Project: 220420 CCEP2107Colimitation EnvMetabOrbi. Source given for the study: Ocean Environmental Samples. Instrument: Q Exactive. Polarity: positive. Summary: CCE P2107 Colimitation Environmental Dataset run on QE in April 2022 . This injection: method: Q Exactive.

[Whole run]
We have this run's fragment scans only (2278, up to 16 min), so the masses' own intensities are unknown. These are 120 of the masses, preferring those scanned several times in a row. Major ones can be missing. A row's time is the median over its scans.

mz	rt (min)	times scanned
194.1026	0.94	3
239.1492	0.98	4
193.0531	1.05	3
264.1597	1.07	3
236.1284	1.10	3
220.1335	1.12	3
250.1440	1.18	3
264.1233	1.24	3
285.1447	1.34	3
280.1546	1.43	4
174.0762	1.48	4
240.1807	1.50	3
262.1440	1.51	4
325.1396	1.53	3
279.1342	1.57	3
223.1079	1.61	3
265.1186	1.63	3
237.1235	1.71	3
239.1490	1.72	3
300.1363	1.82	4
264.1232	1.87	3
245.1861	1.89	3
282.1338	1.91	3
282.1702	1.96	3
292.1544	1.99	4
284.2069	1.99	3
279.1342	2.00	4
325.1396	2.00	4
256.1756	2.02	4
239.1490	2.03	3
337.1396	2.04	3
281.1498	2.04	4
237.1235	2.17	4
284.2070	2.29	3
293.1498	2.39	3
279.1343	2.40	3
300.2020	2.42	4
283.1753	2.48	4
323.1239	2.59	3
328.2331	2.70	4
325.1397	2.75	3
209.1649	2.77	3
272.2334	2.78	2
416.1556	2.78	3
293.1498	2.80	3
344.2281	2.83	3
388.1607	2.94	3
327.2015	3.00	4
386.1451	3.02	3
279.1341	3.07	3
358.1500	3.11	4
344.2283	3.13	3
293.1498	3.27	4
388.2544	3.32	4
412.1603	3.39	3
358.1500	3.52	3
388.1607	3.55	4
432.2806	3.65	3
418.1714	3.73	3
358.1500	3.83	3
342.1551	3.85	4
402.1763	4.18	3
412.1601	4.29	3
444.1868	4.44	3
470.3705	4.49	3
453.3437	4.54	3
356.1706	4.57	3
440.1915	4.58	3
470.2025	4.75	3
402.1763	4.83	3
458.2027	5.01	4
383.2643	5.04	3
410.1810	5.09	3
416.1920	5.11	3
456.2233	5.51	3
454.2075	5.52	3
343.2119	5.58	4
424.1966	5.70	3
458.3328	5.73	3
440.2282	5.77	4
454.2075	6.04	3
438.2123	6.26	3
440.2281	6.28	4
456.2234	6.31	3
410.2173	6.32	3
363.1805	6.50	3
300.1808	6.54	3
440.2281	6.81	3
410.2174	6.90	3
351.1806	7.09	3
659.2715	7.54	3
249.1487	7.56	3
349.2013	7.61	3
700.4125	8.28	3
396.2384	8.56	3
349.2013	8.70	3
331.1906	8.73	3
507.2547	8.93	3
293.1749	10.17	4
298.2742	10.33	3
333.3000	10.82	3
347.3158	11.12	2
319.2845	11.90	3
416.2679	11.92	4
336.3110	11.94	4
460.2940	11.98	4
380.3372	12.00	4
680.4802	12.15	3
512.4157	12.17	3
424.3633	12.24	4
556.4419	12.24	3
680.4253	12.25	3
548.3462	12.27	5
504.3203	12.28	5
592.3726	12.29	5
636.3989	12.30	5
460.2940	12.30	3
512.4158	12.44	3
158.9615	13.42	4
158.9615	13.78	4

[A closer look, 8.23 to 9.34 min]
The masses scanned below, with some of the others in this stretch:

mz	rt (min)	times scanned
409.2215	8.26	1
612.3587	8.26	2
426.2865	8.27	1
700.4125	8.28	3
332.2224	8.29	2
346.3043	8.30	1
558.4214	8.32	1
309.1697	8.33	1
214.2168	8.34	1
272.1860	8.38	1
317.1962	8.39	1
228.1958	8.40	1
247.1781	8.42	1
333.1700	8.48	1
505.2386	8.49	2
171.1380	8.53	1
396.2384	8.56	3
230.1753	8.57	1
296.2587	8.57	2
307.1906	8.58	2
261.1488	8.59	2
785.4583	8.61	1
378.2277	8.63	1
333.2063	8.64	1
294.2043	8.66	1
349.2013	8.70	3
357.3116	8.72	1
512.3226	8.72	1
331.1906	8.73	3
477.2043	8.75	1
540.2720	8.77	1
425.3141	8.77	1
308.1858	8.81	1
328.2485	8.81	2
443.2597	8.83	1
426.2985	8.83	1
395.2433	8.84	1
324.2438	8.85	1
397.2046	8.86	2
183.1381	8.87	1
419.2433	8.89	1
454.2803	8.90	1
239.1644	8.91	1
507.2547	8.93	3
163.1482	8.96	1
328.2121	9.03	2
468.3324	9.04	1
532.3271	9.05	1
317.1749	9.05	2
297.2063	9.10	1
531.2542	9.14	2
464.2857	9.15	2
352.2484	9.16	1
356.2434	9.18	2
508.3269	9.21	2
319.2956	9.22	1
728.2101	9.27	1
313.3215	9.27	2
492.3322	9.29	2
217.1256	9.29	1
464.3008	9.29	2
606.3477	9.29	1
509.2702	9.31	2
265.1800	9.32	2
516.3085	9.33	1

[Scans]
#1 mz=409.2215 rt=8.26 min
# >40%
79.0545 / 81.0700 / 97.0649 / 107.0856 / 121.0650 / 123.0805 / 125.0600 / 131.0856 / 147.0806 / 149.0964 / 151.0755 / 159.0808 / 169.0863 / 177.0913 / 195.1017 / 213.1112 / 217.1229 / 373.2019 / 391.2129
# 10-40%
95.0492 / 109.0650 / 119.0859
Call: Likely formula C22H32O7 ([M+H]+, ion C22H33O7+). Estimated probability 0.98.
Peak formulas, by exact mass:
  m/z 391.2129 C22H31O6+ loss of H2O
  m/z 373.2019 C22H29O5+ loss of 2 H2O
  m/z 217.1229 C14H17O2+
  m/z 195.1017 C11H15O3+
  m/z 177.0913 C11H13O2+
  m/z 169.0863 C9H13O3+
  m/z 159.0808 C11H11O+
  m/z 151.0755 C9H11O2+
  m/z 149.0964 C10H13O+
  m/z 147.0806 C10H11O+
  m/z 131.0856 C10H11+
  m/z 125.0600 C7H9O2+
  m/z 123.0805 C8H11O+
  m/z 121.0650 C8H9O+
  m/z 119.0859 C9H11+
  m/z 109.0650 C7H9O+
  m/z 107.0856 C8H11+
  m/z 97.0649 C6H9O+
  m/z 95.0492 C6H7O+
  m/z 81.0700 C6H9+
  m/z 79.0545 C6H7+

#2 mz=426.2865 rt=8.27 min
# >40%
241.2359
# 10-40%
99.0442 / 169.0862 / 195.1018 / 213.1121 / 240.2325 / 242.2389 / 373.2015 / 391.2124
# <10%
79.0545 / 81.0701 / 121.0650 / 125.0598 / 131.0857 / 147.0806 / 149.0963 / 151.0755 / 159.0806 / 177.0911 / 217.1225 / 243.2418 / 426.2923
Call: Low-mass fragments fit 169.0862 C9H13O3+, 151.0755 C9H11O2+, 149.0963 C10H13O+, 125.0598 C7H9O2+, 99.0442 C5H7O2+, 81.0701 C6H9+. Formula: undetermined. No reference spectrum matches.

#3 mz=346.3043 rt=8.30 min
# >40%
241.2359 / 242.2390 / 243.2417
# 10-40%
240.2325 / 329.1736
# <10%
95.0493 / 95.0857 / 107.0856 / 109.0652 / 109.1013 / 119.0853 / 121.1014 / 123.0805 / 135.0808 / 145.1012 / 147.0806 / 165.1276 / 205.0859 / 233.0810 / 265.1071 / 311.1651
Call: Low-mass fragments fit 145.1012 C11H13+, 135.0808 C9H11O+, 119.0853 C9H11+, 109.1013 C8H13+, 107.0856 C8H11+, 95.0857 C7H11+. Formula: undetermined. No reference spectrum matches.

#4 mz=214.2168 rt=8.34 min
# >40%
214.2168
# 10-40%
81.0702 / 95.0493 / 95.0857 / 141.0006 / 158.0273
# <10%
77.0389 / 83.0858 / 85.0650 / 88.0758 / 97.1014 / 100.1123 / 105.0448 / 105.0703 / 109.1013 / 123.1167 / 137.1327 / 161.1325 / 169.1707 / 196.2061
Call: Likely formula C13H27NO ([M+H]+, ion C13H28NO+). Estimated probability 0.87.
Peak formulas, by exact mass:
  m/z 214.2168 precursor
  m/z 196.2061 C13H26N+ loss of H2O
  m/z 137.1327 C10H17+
  m/z 109.1013 C8H13+
  m/z 100.1123 C6H14N+
  m/z 97.1014 C7H13+
  m/z 95.0857 C7H11+
  m/z 88.0758 C4H10NO+
  m/z 85.0650 C5H9O+
  m/z 83.0858 C6H11+
  m/z 81.0702 C6H9+

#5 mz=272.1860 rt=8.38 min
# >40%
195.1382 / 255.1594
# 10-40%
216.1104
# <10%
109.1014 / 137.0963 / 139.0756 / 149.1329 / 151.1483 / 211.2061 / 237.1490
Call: Composition C14H26NO4+; not identified further. Estimated probability 1.00.
Peak formulas, by exact mass:
  m/z 255.1594 C14H23O4+ loss of NH3
  m/z 237.1490 C14H21O3+ loss of H2O + NH3
  m/z 195.1382 C12H19O2+ loss of C2H7NO2
  m/z 151.1483 C11H19+
  m/z 149.1329 C11H17+
  m/z 139.0756 C8H11O2+
  m/z 137.0963 C9H13O+
  m/z 109.1014 C8H13+

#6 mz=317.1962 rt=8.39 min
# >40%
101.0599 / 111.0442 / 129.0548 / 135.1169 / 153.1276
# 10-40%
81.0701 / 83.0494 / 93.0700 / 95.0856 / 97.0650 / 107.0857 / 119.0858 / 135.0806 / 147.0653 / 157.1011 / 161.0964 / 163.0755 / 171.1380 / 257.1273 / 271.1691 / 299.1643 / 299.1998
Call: Likely formula C16H28O6 ([M+H]+, ion C16H29O6+). Estimated probability 0.95.
Peak formulas, by exact mass:
  m/z 171.1380 C10H19O2+
  m/z 163.0755 C10H11O2+
  m/z 161.0964 C11H13O+
  m/z 157.1011 C12H13+
  m/z 153.1276 C10H17O+
  m/z 147.0653 C6H11O4+
  m/z 135.1169 C10H15+
  m/z 135.0806 C9H11O+
  m/z 129.0548 C6H9O3+
  m/z 119.0858 C9H11+
  m/z 111.0442 C6H7O2+
  m/z 107.0857 C8H11+
  m/z 101.0599 C5H9O2+
  m/z 97.0650 C6H9O+
  m/z 95.0856 C7H11+
  m/z 93.0700 C7H9+
  m/z 83.0494 C5H7O+
  m/z 81.0701 C6H9+

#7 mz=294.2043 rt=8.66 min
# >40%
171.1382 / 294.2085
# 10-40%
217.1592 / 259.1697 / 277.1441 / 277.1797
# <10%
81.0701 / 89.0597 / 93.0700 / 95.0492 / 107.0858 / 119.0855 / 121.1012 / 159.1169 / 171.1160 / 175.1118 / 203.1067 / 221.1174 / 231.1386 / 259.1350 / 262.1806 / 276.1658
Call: Low-mass fragments fit 171.1382 C10H19O2+, 93.0700 C7H9+, 89.0597 C4H9O2+, 81.0701 C6H9+. Formula: undetermined. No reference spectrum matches.

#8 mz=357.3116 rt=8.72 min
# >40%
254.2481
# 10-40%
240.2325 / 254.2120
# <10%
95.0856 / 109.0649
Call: Likely formula C20H40N2O3 ([M+H]+, ion C20H41N2O3+). Estimated probability 0.83.
Candidates for C20H40N2O3 [M+H]+, with the chance of each:
  carboxymethyl-dimethyl-[3-(tridecanoylamino)propyl]azanium, CCCCCCCCCCCCC(=O)NCCC[N+](C)(C)CC(=O)[O-], p=26%
  something else, p=74%
Peak formulas, by exact mass:
  m/z 254.2481 C16H32NO+
  m/z 254.2120 C15H28NO2+
  m/z 240.2325 C15H30NO+
  m/z 109.0649 C7H9O+
  m/z 95.0856 C7H11+

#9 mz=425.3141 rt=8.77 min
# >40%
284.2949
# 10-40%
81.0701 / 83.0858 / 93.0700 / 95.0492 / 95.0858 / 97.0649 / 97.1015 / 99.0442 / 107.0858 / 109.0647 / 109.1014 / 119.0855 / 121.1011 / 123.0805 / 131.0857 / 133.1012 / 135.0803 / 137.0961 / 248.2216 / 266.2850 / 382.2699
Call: Likely formula C20H45N2O5P ([M+H]+, ion C20H46N2O5P+). Estimated probability 0.88.
Candidates for C20H45N2O5P [M+H]+, with the chance of each:
  CCCCCCCCCCCCCCCC(O)C(N)COP(=O)(O)OCCN (in silico), p=10%
  something else, p=90%
Peak formulas, by exact mass:
  m/z 284.2949 C18H38NO+
  m/z 266.2850 C18H36N+
  m/z 137.0961 C9H13O+
  m/z 135.0803 C9H11O+
  m/z 133.1012 C10H13+
  m/z 131.0857 C10H11+
  m/z 123.0805 C8H11O+
  m/z 121.1011 C9H13+
  m/z 119.0855 C9H11+
  m/z 109.1014 C8H13+
  m/z 109.0647 C7H9O+
  m/z 107.0858 C8H11+
  m/z 99.0442 C5H7O2+
  m/z 97.1015 C7H13+
  m/z 97.0649 C6H9O+
  m/z 95.0858 C7H11+
  m/z 95.0492 C6H7O+
  m/z 93.0700 C7H9+
  m/z 83.0858 C6H11+
  m/z 81.0701 C6H9+

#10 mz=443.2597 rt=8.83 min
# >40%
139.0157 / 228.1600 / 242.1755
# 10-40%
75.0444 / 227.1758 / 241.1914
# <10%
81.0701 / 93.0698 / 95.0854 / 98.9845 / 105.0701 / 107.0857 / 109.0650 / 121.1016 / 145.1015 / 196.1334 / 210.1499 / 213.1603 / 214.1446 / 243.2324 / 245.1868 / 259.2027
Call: Low-mass fragments fit 121.1016 C9H13+, 109.0650 C7H9O+, 107.0857 C8H11+, 75.0444 C3H7O2+. Formula: undetermined. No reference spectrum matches.

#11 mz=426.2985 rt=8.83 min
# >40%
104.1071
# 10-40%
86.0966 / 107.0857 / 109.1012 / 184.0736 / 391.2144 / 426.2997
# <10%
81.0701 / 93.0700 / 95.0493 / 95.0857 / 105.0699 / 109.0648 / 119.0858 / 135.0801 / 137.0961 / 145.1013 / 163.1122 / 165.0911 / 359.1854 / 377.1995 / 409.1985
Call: Tentatively the lipid LPC O-12:0 (C20H44NO6P, [M+H]+). Estimated probability 0.54.
Peak formulas, by exact mass:
  m/z 426.2997 precursor
  m/z 184.0736 C5H15NO4P+
  m/z 165.0911 C10H13O2+
  m/z 163.1122 C11H15O+
  m/z 145.1013 C11H13+
  m/z 137.0961 C9H13O+
  m/z 135.0801 C9H11O+
  m/z 119.0858 C9H11+
  m/z 109.1012 C8H13+
  m/z 109.0648 C7H9O+
  m/z 107.0857 C8H11+
  m/z 105.0699 C8H9+
  m/z 104.1071 C5H14NO+
  m/z 95.0857 C7H11+
  m/z 95.0493 C6H7O+
  m/z 93.0700 C7H9+
  m/z 86.0966 C5H12N+
  m/z 81.0701 C6H9+

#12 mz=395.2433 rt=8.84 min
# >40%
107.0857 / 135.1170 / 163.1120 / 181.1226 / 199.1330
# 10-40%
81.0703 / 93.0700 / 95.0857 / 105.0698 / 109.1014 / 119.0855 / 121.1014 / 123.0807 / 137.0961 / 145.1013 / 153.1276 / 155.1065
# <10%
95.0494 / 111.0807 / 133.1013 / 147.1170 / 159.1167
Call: Likely formula C22H34O6 ([M+H]+, ion C22H35O6+). Estimated probability 0.86.
Peak formulas, by exact mass:
  m/z 199.1330 C11H19O3+
  m/z 181.1226 C11H17O2+
  m/z 163.1120 C11H15O+
  m/z 159.1167 C12H15+
  m/z 155.1065 C9H15O2+
  m/z 153.1276 C10H17O+
  m/z 147.1170 C11H15+
  m/z 145.1013 C11H13+
  m/z 137.0961 C9H13O+
  m/z 135.1170 C10H15+
  m/z 133.1013 C10H13+
  m/z 123.0807 C8H11O+
  m/z 121.1014 C9H13+
  m/z 119.0855 C9H11+
  m/z 111.0807 C7H11O+
  m/z 109.1014 C8H13+
  m/z 107.0857 C8H11+
  m/z 105.0698 C8H9+
  m/z 95.0857 C7H11+
  m/z 95.0494 C6H7O+
  m/z 93.0700 C7H9+
  m/z 81.0703 C6H9+

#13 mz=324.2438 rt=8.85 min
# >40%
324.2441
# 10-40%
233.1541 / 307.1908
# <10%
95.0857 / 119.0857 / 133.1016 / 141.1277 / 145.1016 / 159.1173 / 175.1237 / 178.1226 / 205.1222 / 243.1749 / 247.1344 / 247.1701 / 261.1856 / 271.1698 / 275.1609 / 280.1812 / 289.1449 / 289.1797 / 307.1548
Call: Low-mass fragments fit 159.1173 C12H15+, 145.1016 C11H13+, 133.1016 C10H13+, 119.0857 C9H11+, 95.0857 C7H11+. Formula: undetermined. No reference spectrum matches.

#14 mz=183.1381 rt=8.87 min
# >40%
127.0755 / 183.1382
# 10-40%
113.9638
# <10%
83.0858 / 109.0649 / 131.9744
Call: Likely formula C11H18O2 ([M+H]+, ion C11H19O2+). Estimated probability 0.93.
Peak formulas, by exact mass:
  m/z 183.1382 precursor
  m/z 127.0755 C7H11O2+ loss of C4H8
  m/z 109.0649 C7H9O+ loss of C4H10O
  m/z 83.0858 C6H11+

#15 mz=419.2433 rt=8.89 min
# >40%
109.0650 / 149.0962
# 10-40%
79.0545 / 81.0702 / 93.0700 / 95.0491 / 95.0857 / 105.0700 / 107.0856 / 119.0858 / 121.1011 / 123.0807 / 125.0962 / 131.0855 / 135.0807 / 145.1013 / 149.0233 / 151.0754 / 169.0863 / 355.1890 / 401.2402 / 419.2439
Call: Composition C24H35O6+; not identified further. Estimated probability 1.00.
Peak formulas, by exact mass:
  m/z 419.2439 precursor
  m/z 169.0863 C9H13O3+
  m/z 151.0754 C9H11O2+
  m/z 149.0962 C10H13O+
  m/z 149.0233 C8H5O3+
  m/z 145.1013 C11H13+
  m/z 135.0807 C9H11O+
  m/z 131.0855 C10H11+
  m/z 125.0962 C8H13O+
  m/z 123.0807 C8H11O+
  m/z 121.1011 C9H13+
  m/z 119.0858 C9H11+
  m/z 109.0650 C7H9O+
  m/z 107.0856 C8H11+
  m/z 105.0700 C8H9+
  m/z 95.0857 C7H11+
  m/z 95.0491 C6H7O+
  m/z 93.0700 C7H9+
  m/z 81.0702 C6H9+
  m/z 79.0545 C6H7+

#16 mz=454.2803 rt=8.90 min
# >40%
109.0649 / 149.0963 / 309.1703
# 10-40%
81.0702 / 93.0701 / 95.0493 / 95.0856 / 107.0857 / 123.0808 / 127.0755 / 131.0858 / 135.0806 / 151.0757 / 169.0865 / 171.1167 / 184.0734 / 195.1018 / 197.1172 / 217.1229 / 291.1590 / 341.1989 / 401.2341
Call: Composition C24H40NO7+; not identified further. Estimated probability 1.00.
Peak formulas, by exact mass:
  m/z 341.1989 C21H27NO3+•
  m/z 309.1703 C17H25O5+
  m/z 291.1590 C17H23O4+
  m/z 217.1229 C14H17O2+
  m/z 197.1172 C11H17O3+
  m/z 195.1018 C11H15O3+
  m/z 171.1167 C13H15+
  m/z 169.0865 C9H13O3+
  m/z 151.0757 C9H11O2+
  m/z 149.0963 C10H13O+
  m/z 135.0806 C9H11O+
  m/z 131.0858 C10H11+
  m/z 127.0755 C7H11O2+
  m/z 123.0808 C8H11O+
  m/z 109.0649 C7H9O+
  m/z 107.0857 C8H11+
  m/z 95.0856 C7H11+
  m/z 95.0493 C6H7O+
  m/z 93.0701 C7H9+
  m/z 81.0702 C6H9+

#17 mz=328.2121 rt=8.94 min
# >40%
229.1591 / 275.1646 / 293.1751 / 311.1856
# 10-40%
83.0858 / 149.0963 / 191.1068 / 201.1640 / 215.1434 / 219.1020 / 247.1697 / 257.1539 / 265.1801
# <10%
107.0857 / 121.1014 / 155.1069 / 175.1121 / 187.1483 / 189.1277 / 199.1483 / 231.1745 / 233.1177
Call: Level 3: related to the [M+NH4]+ ion of Isolactarorufin, CC1(C)CC2C(C1)C(C)(O)C13CC1(COC3=O)C2O, with +C2H4O (+44.0262 Da). (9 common, 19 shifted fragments) That gives C17H26O5 ([M+NH4]+). The formula is firmer than the structure.
Peak formulas, by exact mass:
  m/z 311.1856 C17H27O5+ loss of NH3
  m/z 293.1751 C17H25O4+ loss of H2O + NH3
  m/z 275.1646 C17H23O3+ loss of 2 H2O + NH3
  m/z 265.1801 C16H25O3+ loss of CH5NO2
  m/z 257.1539 C17H21O2+
  m/z 247.1697 C16H23O2+
  m/z 229.1591 C16H21O+
  m/z 215.1434 C15H19O+
  m/z 175.1121 C12H15O+
  m/z 149.0963 C10H13O+
  m/z 121.1014 C9H13+
  m/z 107.0857 C8H11+

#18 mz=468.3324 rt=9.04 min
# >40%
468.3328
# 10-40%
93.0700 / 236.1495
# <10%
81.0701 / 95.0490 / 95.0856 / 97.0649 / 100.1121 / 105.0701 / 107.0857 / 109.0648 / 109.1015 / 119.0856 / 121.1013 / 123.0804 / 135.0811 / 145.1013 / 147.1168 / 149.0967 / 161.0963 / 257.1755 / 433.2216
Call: Lipid: LDGTS 16:3 (C26H45NO6, [M+H]+). The chain is known only by its carbons and double bonds.
Peak formulas, by exact mass:
  m/z 468.3328 precursor
  m/z 257.1755 C14H25O4+
  m/z 236.1495 C10H22NO5+
  m/z 161.0963 C11H13O+
  m/z 149.0967 C10H13O+
  m/z 147.1168 C11H15+
  m/z 145.1013 C11H13+
  m/z 135.0811 C9H11O+
  m/z 123.0804 C8H11O+
  m/z 121.1013 C9H13+
  m/z 119.0856 C9H11+
  m/z 109.1015 C8H13+
  m/z 109.0648 C7H9O+
  m/z 107.0857 C8H11+
  m/z 105.0701 C8H9+
  m/z 100.1121 C6H14N+
  m/z 97.0649 C6H9O+
  m/z 95.0856 C7H11+
  m/z 95.0490 C6H7O+
  m/z 93.0700 C7H9+
  m/z 81.0701 C6H9+

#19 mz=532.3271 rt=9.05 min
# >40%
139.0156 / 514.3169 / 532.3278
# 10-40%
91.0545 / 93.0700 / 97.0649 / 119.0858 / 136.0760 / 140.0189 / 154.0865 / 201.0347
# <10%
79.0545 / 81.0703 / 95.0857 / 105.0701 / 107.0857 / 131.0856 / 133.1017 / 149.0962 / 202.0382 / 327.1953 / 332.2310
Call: Likely formula C30H45NO7 ([M+H]+, ion C30H46NO7+). A better scan would help confirm this. Estimated probability 0.79.
Peak formulas, by exact mass:
  m/z 532.3278 precursor
  m/z 514.3169 C30H44NO6+ loss of H2O
  m/z 327.1953 C21H27O3+
  m/z 154.0865 C8H12NO2+
  m/z 149.0962 C10H13O+
  m/z 136.0760 C8H10NO+
  m/z 133.1017 C10H13+
  m/z 131.0856 C10H11+
  m/z 119.0858 C9H11+
  m/z 107.0857 C8H11+
  m/z 105.0701 C8H9+
  m/z 97.0649 C6H9O+
  m/z 95.0857 C7H11+
  m/z 93.0700 C7H9+
  m/z 91.0545 C7H7+
  m/z 81.0703 C6H9+
  m/z 79.0545 C6H7+

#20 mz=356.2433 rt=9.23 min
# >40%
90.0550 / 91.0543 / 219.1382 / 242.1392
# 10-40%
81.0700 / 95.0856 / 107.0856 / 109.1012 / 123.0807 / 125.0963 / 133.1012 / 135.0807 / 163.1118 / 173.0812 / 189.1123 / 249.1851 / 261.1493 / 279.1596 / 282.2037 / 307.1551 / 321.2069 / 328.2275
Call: Composition C19H34NO5+; not identified further. Estimated probability 1.00. Likely class: Carboxylic acids and derivatives.
Peak formulas, by exact mass:
  m/z 321.2069 C19H29O4+ loss of H2O + NH3
  m/z 279.1596 C16H23O4+
  m/z 261.1493 C16H21O3+
  m/z 249.1851 C16H25O2+
  m/z 242.1392 C12H20NO4+
  m/z 189.1123 C9H17O4+
  m/z 173.0812 C8H13O4+
  m/z 163.1118 C11H15O+
  m/z 135.0807 C9H11O+
  m/z 133.1012 C10H13+
  m/z 125.0963 C8H13O+
  m/z 123.0807 C8H11O+
  m/z 109.1012 C8H13+
  m/z 107.0856 C8H11+
  m/z 95.0856 C7H11+
  m/z 91.0543 C7H7+
  m/z 90.0550 C3H8NO2+
  m/z 81.0700 C6H9+

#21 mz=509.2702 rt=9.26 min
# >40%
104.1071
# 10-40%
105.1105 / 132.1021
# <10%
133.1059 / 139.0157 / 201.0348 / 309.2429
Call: Level 4: C23H39ClF2N4O4 | [M+H]+.
Peak formulas, by exact mass:
  m/z 132.1021 C6H14NO2+
  m/z 104.1071 C5H14NO+

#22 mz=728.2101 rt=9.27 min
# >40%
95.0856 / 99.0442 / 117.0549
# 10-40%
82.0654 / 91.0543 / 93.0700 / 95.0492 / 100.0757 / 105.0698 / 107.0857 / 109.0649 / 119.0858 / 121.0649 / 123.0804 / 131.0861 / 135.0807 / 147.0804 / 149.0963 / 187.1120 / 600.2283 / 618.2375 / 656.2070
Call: Low-mass fragments fit 149.0963 C10H13O+, 135.0807 C9H11O+, 131.0861 C10H11+, 123.0804 C8H11O+, 121.0649 C8H9O+, 119.0858 C9H11+, 117.0549 C5H9O3+, 109.0649 C7H9O+, 107.0857 C8H11+, 105.0698 C8H9+, 100.0757 C5H10NO+, 99.0442 C5H7O2+, 95.0856 C7H11+, 95.0492 C6H7O+, 93.0700 C7H9+, 91.0543 C7H7+, 82.0654 C5H8N+. Commonly read as 91.0543 (benzyl or tropylium), though other structures fit. Tentative formulas, best first: C38H38N3O8S2+, score 0.14. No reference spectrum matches.

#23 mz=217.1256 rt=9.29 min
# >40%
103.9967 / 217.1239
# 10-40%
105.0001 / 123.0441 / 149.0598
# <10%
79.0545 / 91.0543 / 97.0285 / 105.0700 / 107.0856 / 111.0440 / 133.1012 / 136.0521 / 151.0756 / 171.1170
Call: Formula: undetermined. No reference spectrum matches.

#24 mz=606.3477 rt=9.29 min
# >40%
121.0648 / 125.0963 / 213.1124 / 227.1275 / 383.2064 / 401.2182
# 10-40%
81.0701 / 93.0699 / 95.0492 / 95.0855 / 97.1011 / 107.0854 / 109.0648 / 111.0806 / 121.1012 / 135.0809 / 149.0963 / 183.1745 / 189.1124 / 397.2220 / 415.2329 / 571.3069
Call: Tentative composition C29H52NO12+.
Peak formulas, by exact mass:
  m/z 415.2329 C21H35O8+
  m/z 401.2182 C20H33O8+
  m/z 397.2220 C21H33O7+
  m/z 383.2064 C20H31O7+
  m/z 227.1275 C12H19O4+
  m/z 213.1124 C11H17O4+
  m/z 189.1124 C9H17O4+
  m/z 183.1745 C12H23O+
  m/z 149.0963 C10H13O+
  m/z 135.0809 C9H11O+
  m/z 125.0963 C8H13O+
  m/z 121.1012 C9H13+
  m/z 121.0648 C8H9O+
  m/z 111.0806 C7H11O+
  m/z 109.0648 C7H9O+
  m/z 107.0854 C8H11+
  m/z 97.1011 C7H13+
  m/z 95.0855 C7H11+
  m/z 95.0492 C6H7O+
  m/z 93.0699 C7H9+
  m/z 81.0701 C6H9+

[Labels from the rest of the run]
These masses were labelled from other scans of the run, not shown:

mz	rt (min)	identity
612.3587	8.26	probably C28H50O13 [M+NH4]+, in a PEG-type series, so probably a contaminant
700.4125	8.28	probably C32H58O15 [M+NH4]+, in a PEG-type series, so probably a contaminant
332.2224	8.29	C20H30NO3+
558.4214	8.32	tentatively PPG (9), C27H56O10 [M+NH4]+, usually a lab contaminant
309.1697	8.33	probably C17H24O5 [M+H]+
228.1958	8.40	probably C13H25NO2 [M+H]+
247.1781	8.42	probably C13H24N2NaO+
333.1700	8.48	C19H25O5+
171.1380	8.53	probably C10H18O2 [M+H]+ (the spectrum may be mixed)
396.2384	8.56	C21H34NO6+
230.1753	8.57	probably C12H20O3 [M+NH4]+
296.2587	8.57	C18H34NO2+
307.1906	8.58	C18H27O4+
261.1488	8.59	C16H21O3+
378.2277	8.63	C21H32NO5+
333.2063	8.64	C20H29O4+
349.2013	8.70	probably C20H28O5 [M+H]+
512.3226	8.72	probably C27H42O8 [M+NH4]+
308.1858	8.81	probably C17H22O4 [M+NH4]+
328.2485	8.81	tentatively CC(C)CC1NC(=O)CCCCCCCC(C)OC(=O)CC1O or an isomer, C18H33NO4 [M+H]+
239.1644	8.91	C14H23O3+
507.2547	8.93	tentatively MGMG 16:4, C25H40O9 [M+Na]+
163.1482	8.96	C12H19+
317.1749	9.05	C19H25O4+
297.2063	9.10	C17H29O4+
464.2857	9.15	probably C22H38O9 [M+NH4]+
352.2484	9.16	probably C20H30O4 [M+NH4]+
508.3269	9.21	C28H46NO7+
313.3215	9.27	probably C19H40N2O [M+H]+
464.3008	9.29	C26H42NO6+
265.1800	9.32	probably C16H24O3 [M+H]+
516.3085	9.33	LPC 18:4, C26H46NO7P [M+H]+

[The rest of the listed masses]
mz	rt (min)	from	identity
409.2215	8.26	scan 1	probably C22H32O7 [M+H]+
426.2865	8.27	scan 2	unassigned
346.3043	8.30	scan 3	unassigned
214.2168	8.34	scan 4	probably C13H27NO [M+H]+
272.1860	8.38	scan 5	C14H26NO4+
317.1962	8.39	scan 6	probably C16H28O6 [M+H]+
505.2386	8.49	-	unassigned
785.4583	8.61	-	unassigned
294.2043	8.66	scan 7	unassigned
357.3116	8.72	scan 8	probably C20H40N2O3 [M+H]+
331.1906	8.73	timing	probably [M+H-H2O]+ of the molecule that gives 349.2013 (C20H28O5)
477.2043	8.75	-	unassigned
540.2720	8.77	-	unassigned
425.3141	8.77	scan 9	probably C20H45N2O5P [M+H]+
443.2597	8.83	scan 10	unassigned
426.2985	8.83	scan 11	tentatively LPC O-12:0, C20H44NO6P [M+H]+, often an added standard
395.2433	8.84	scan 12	probably C22H34O6 [M+H]+
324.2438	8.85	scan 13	unassigned
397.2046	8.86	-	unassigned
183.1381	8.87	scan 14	probably C11H18O2 [M+H]+
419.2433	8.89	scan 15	C24H35O6+
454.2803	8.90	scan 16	C24H40NO7+
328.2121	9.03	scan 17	probably C17H26O5 [M+NH4]+
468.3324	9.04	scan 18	LDGTS 16:3, C26H45NO6 [M+H]+
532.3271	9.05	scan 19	probably C30H45NO7 [M+H]+
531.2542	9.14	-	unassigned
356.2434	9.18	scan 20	C19H34NO5+
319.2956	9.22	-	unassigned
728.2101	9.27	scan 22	unassigned
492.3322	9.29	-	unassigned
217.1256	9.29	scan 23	unassigned
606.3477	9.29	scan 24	tentatively C29H52NO12+
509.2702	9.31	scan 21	probably C23H39ClF2N4O4 [M+H]+

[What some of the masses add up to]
- At 8.70 min, 2 masses probably come from one molecule, C20H28O5: 349.2013 [M+H]+ and 331.1906 [M+H-H2O]+.